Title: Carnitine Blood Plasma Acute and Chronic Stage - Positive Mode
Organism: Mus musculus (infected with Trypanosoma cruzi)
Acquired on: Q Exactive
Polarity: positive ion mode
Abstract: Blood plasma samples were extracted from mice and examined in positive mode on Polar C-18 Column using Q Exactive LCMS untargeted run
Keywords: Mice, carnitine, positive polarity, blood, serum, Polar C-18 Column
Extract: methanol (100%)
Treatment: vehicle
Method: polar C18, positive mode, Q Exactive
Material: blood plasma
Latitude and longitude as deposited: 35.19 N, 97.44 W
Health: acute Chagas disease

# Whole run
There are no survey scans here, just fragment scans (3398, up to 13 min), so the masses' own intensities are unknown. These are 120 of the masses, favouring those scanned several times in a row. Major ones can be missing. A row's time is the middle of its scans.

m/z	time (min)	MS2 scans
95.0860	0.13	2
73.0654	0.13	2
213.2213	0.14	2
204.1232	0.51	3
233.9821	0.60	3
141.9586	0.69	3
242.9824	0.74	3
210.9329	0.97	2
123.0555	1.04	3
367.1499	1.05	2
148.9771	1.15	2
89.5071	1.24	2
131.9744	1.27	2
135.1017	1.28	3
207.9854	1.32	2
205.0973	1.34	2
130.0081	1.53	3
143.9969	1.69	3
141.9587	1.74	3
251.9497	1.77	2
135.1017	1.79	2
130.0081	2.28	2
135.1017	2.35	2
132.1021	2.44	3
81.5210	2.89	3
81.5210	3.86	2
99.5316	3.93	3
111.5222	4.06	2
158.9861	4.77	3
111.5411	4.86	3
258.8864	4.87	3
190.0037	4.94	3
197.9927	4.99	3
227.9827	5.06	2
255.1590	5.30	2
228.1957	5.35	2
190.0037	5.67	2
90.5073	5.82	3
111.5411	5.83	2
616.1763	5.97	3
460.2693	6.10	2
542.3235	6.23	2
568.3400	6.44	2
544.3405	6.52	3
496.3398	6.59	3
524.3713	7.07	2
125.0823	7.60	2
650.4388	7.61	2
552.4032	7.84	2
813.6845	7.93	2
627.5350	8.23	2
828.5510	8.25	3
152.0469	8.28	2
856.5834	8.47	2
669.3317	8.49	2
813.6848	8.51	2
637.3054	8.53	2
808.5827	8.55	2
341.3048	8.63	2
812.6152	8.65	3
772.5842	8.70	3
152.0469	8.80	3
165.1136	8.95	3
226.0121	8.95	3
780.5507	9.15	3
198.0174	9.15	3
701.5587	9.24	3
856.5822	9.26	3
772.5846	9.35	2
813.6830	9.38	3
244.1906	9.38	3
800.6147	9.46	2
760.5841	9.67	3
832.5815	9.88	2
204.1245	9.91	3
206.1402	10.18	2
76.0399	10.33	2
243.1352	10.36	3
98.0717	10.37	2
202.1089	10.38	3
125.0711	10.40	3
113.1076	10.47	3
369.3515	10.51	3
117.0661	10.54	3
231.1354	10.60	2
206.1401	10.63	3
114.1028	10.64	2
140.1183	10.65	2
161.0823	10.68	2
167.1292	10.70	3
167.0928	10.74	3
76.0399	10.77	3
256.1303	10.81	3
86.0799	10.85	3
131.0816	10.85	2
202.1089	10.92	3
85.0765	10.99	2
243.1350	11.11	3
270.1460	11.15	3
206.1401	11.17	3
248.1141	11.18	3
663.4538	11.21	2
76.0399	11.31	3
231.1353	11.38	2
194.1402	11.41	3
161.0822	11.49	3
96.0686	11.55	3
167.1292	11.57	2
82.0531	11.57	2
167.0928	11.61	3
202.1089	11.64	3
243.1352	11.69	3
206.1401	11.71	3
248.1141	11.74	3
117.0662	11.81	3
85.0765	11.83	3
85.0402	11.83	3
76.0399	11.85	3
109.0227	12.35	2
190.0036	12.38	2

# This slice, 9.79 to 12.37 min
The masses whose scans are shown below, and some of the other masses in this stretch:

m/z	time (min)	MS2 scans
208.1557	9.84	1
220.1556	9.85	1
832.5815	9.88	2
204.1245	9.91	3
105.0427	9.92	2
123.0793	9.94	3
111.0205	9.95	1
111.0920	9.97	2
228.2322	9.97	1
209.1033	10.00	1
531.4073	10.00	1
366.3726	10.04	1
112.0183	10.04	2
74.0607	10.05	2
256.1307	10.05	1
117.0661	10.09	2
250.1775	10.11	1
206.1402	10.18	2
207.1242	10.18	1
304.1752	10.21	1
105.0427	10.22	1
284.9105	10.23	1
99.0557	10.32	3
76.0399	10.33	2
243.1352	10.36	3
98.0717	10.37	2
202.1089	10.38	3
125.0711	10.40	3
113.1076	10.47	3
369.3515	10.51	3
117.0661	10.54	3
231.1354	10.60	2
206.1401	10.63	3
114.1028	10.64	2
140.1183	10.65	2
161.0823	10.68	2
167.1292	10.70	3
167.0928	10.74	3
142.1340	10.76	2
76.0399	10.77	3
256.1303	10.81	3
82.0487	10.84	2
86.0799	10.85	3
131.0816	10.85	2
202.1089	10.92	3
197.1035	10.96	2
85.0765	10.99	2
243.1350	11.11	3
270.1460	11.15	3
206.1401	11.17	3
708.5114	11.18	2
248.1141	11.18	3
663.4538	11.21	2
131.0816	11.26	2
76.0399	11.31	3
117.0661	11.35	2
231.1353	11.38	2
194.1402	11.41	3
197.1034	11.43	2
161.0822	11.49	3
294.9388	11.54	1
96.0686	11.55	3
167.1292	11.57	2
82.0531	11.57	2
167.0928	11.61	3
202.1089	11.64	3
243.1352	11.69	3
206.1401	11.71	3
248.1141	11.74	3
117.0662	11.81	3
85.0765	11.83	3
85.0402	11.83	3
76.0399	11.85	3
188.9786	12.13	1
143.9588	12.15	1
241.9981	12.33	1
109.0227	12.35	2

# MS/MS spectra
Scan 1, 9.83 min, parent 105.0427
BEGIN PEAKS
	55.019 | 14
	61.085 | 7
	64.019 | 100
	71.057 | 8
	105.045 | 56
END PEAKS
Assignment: Best ion formula, uncertain: C6H5N2+. Estimated probability 0.79.
Peaks: 105.045 precursor; 64.019 C4H2N+

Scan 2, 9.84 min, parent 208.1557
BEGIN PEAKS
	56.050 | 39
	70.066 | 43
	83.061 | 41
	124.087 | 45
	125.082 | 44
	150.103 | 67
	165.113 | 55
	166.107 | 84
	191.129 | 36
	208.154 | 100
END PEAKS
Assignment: Neutral losses: NH3 to 191.129. Fragments with one fitting formula: 150.103 C8H12N3+, 125.082 C5H9N4+, 124.087 C6H10N3+, 83.061 C4H7N2+.

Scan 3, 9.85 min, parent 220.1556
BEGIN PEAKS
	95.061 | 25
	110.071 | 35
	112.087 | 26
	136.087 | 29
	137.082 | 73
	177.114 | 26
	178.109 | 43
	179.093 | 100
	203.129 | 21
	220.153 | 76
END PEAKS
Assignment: Neutral losses: NH3 to 203.129, C3H6 to 178.109. Fragments with one fitting formula: 136.087 C7H10N3+, 112.087 C5H10N3+, 110.071 C5H8N3+, 95.061 C5H7N2+.

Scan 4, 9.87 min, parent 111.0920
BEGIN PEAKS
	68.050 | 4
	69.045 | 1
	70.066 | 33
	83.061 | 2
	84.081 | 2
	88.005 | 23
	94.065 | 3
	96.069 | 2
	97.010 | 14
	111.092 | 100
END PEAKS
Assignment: Composition C6H11N2+; not identified further.

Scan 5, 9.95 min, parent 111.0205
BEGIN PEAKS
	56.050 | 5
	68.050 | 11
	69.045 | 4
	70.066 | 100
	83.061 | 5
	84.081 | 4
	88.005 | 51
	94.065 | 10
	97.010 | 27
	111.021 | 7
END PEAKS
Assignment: Unknown.

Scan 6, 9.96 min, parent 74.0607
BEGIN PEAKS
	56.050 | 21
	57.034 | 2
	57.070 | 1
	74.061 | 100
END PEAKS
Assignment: Best ion formula, uncertain: C3H8NO+. Estimated probability 0.89.
Structure candidates for C3H7NO [M+H]+, most likely first: 2-aminoprop-2-en-1-ol, C=C(N)CO 0.15; N-Methylacetamide, CNC(C)=O 0.11; Propanamide, CCC(N)=O 0.09; 3-aminoprop-2-en-1-ol, NC=CCO 0.08; Aminoacetone, CC(=O)CN 0.07; none of these 0.50
Peaks: 74.061 precursor; 57.034 C3H5O+; 56.050 C3H6N+

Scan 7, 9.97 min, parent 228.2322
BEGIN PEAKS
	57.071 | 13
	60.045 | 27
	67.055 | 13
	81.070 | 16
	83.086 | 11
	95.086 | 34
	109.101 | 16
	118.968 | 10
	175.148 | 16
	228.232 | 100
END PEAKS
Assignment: C14H30NO+; most likely C14H29NO as [M+H]+. No structure assigned. Estimated probability 0.86.
Structure candidates for C14H29NO [M+H]+, most likely first: Tetradecanamide, CCCCCCCCCCCCCC(N)=O 0.15; N-dodecylacetamide, CCCCCCCCCCCCNC(C)=O 0.07; none of these 0.78
Peaks: 228.232 precursor; 109.101 C8H13+; 95.086 C7H11+; 83.086 C6H11+; 81.070 C6H9+; 67.055 C5H7+; 60.045 C2H6NO+; 57.071 C4H9+

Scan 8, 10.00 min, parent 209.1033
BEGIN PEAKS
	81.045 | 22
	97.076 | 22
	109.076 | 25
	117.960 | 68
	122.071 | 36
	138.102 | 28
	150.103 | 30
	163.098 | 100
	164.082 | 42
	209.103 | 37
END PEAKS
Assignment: C9H13N4O2+; most likely C9H12N4O2 as [M+H]+. No structure assigned. Estimated probability 0.76.
Peaks: 209.103 precursor; 164.082 C8H10N3O+; 163.098 C8H11N4+; 150.103 C8H12N3+; 138.102 C7H12N3+; 122.071 C6H8N3+; 109.076 C6H9N2+; 97.076 C5H9N2+; 81.045 C4H5N2+

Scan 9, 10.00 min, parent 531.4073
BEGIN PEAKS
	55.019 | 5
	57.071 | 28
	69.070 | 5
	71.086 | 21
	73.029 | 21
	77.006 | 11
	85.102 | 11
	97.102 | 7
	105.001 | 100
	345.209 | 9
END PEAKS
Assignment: [M+H]+ of C30H58O5S; probably CCCCCCCCCCCCOC(=O)CCSCCC(=O)OCCCCCCC(O)CCCCC or a near isomer. Estimated probability 0.87. Likely class: Carboxylic acids and derivatives.
Peaks: 345.209 C18H33O4S+; 105.001 C3H5O2S+; 97.102 C7H13+; 85.102 C6H13+; 77.006 C2H5OS+; 73.029 C3H5O2+; 71.086 C5H11+; 69.070 C5H9+; 57.071 C4H9+; 55.019 C3H3O+

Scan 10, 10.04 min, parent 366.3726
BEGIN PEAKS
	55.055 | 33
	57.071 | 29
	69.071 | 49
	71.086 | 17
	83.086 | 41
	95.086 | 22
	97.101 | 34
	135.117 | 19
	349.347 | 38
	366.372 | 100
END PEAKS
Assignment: C24H48NO+; most likely C24H47NO as [M+H]+. No structure assigned. Estimated probability 0.93. Likely class: Fatty Acyls.
Peaks: 366.372 precursor; 349.347 C24H45O+; 135.117 C10H15+; 97.101 C7H13+; 95.086 C7H11+; 83.086 C6H11+; 71.086 C5H11+; 69.071 C5H9+; 57.071 C4H9+; 55.055 C4H7+

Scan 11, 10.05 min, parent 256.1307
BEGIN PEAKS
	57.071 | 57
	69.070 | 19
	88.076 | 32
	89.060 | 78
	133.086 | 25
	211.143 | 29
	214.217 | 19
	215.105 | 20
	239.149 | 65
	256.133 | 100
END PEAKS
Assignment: Fragments with one fitting formula: 133.086 C6H13O3+, 89.060 C4H9O2+, 88.076 C4H10NO+, 69.070 C5H9+, 57.071 C4H9+.

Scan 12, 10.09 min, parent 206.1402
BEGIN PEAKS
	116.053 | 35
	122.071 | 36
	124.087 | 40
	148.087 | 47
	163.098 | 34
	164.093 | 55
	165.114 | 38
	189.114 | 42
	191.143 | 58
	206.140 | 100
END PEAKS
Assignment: Composition C10H16N5+; not identified further. Estimated probability 0.97.
Peaks: 206.140 precursor; 189.114 C10H13N4+; 165.114 C8H13N4+; 164.093 C7H10N5+; 163.098 C8H11N4+; 148.087 C8H10N3+; 124.087 C6H10N3+; 122.071 C6H8N3+

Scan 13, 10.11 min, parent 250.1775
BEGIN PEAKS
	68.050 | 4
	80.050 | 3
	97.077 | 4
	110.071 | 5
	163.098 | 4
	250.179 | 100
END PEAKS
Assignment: C11H20N7+; most likely C11H19N7 as [M+H]+. No structure assigned. Estimated probability 0.72.
Structure candidates for C11H19N7 [M+H]+, most likely first: CCCNCc1cn(Cc2ncnn2CC)nn1 0.11; N=C1N=CCN1CCNCCC[N+]1=CCN=C1[NH-] 0.04; CCn1ncnc1Cn1cc(CNC(C)C)nn1 0.04; none of these 0.81
Peaks: 250.179 precursor; 163.098 C8H11N4+; 110.071 C5H8N3+; 97.077 C5H9N2+; 80.050 C5H6N+; 68.050 C4H6N+

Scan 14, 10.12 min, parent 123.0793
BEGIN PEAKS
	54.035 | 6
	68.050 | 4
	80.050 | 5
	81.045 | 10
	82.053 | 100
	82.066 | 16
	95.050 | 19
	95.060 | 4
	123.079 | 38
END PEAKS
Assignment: Fragments with one fitting formula: 95.050 C6H7O+, 82.066 C5H8N+, 81.045 C4H5N2+, 54.035 C3H4N+.

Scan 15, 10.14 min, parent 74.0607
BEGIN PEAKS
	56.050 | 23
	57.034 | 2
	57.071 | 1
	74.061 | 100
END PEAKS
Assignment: Best ion formula, uncertain: C3H8NO+. Estimated probability 0.89.
Structure candidates for C3H7NO [M+H]+, most likely first: 2-aminoprop-2-en-1-ol, C=C(N)CO 0.15; N-Methylacetamide, CNC(C)=O 0.11; Propanamide, CCC(N)=O 0.09; 3-aminoprop-2-en-1-ol, NC=CCO 0.08; Aminoacetone, CC(=O)CN 0.07; none of these 0.50
Peaks: 74.061 precursor; 57.034 C3H5O+; 56.050 C3H6N+

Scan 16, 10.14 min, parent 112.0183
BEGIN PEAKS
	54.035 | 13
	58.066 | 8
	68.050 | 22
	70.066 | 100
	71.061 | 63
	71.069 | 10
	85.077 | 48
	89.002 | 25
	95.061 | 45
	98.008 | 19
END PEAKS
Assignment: No confident match or formula.

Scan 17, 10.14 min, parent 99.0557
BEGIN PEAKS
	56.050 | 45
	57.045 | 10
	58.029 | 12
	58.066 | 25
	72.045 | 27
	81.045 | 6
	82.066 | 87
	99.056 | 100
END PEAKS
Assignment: C4H7N2O+; most likely C4H6N2O as [M+H]+. No structure assigned.

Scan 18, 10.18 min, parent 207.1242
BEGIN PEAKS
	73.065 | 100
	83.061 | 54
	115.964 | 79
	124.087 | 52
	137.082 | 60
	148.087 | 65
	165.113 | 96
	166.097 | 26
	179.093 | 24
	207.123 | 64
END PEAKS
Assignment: Neutral losses: C2H4 to 179.093, C2H2O to 165.113. Fragments with one fitting formula: 148.087 C8H10N3+, 124.087 C6H10N3+, 83.061 C4H7N2+, 73.065 C4H9O+.

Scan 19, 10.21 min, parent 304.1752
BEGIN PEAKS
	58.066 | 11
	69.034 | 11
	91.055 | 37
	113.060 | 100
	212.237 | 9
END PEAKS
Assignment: Likely C=C(C)C(=O)OCCOCCOCCOC(=O)C(=C)C (C14H22O6, [M+NH4]+). Estimated probability 0.75. Likely class: Carboxylic acids and derivatives.
Structure candidates for C14H22O6 [M+NH4]+, most likely first: C=C(C)C(=O)OCCOCCOCCOC(=O)C(=C)C 0.75; none of these 0.25
Peaks: 113.060 C6H9O2+ (piece *CCOC(=O)C(=C)C); 91.055 C7H7+; 69.034 C4H5O+ (piece *C(=O)C(=C)C)

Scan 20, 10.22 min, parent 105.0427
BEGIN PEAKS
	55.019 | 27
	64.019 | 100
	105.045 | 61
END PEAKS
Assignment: No confident match or formula.

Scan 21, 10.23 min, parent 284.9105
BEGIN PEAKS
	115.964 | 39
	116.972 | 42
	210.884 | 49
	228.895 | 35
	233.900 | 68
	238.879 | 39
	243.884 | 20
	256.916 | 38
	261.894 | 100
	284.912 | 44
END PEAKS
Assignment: Reads as inorganic or metal-containing ion. Estimated probability 0.80.

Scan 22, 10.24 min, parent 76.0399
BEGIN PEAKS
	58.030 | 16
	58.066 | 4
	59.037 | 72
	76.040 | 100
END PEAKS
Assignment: Best ion formula, uncertain: C2H6NO2+. Estimated probability 0.67.
Structure candidates for C2H5NO2 [M+H]+, most likely first: N,N-dihydroxyethenamine, C=CN(O)O 0.11; Glycine, NCC(=O)O 0.08; Nitroethane, CC[N+](=O)[O-] 0.06; 2-hydroxyacetamide, NC(=O)CO 0.05; Acetohydroxamic acid, CC(=O)NO 0.04; none of these 0.66
Peaks: 76.040 precursor; 58.030 C2H4NO+

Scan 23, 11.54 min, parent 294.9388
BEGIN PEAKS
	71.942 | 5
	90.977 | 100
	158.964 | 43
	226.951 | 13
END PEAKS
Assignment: Reads as salt cluster ion. Estimated probability 0.80.

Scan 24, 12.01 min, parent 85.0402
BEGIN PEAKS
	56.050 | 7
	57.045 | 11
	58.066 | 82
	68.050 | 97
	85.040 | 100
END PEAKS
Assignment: Neutral losses: CO to 57.045. Fragments with one fitting formula: 57.045 C2H5N2+.

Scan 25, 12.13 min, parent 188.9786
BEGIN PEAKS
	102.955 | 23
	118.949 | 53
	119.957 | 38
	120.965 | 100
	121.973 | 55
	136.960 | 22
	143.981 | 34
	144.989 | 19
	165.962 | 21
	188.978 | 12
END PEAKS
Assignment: Reads as inorganic or metal-containing ion. Estimated probability 0.80.

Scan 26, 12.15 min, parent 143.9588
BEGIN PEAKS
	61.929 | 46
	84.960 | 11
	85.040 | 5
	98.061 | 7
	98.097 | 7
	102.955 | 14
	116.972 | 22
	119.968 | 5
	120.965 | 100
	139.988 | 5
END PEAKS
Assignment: Reads as inorganic or metal-containing ion. Estimated probability 0.80.

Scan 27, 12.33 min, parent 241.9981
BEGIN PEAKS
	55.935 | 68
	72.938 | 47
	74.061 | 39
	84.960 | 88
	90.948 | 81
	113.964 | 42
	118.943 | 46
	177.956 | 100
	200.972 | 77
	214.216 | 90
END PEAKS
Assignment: Reads as inorganic or metal-containing ion. Estimated probability 0.80.

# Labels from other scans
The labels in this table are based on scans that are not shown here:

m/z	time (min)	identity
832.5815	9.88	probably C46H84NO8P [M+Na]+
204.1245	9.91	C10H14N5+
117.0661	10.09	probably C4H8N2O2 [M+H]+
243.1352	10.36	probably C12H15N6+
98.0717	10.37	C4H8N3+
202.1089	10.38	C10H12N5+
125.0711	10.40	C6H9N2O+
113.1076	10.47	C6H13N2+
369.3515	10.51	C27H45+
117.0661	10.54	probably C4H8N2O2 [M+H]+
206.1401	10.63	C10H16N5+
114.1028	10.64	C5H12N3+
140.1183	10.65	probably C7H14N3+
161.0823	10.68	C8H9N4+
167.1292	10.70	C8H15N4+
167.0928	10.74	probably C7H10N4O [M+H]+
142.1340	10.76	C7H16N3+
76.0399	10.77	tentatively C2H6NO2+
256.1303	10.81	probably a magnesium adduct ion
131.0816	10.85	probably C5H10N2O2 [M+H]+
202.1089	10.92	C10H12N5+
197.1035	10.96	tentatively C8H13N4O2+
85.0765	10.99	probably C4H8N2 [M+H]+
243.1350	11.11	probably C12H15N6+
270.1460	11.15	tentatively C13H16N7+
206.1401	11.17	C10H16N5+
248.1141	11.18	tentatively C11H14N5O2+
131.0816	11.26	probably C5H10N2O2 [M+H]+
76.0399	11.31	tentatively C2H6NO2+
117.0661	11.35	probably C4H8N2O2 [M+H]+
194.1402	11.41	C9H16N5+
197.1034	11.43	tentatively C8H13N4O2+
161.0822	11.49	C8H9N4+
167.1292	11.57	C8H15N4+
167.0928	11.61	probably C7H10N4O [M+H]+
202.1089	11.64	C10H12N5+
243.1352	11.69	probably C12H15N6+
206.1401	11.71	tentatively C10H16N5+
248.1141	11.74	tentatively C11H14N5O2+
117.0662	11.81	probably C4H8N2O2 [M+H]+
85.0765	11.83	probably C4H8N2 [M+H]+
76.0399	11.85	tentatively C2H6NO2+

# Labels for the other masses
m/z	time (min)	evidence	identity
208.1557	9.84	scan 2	no label
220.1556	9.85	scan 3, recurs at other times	no label (perhaps background, or a peak's tail)
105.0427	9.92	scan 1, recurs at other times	tentatively C6H5N2+ (perhaps background, or a peak's tail)
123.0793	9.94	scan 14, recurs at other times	no label (perhaps background, or a peak's tail)
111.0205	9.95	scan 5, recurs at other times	no label (perhaps background, or a peak's tail)
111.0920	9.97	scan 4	probably C6H11N2+
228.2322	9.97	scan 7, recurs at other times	probably C14H29NO [M+H]+ (perhaps background, or a peak's tail)
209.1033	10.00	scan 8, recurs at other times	probably C9H12N4O2 [M+H]+ (perhaps background, or a peak's tail)
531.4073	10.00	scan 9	likely CCCCCCCCCCCCOC(=O)CCSCCC(=O)OCCCCCCC(O)CCCCC or an isomer, C30H58O5S [M+H]+, usually a lab contaminant
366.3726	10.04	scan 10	probably C24H47NO [M+H]+
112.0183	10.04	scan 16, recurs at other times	no label (perhaps background, or a peak's tail)
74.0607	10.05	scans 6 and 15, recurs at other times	tentatively C3H8NO+ (perhaps background, or a peak's tail)
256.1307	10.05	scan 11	no label
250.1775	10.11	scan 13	probably C11H19N7 [M+H]+
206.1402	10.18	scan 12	C10H16N5+
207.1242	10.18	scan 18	no label
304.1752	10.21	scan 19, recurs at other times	likely C=C(C)C(=O)OCCOCCOCCOC(=O)C(=C)C, C14H22O6 [M+NH4]+, usually a lab contaminant (perhaps background, or a peak's tail)
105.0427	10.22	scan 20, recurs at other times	no label (perhaps background, or a peak's tail)
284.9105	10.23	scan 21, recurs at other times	probably an inorganic or metal-containing ion (perhaps background, or a peak's tail)
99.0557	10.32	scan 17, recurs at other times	probably C4H6N2O [M+H]+ (perhaps background, or a peak's tail)
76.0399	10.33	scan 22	tentatively C2H6NO2+
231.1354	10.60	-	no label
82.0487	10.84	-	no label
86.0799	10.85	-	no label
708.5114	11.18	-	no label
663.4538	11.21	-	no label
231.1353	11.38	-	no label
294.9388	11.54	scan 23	probably a salt cluster ion
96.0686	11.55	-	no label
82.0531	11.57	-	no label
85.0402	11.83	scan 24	no label
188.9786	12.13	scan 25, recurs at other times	probably an inorganic or metal-containing ion (perhaps background, or a peak's tail)
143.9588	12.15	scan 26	probably an inorganic or metal-containing ion
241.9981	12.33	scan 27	probably an inorganic or metal-containing ion
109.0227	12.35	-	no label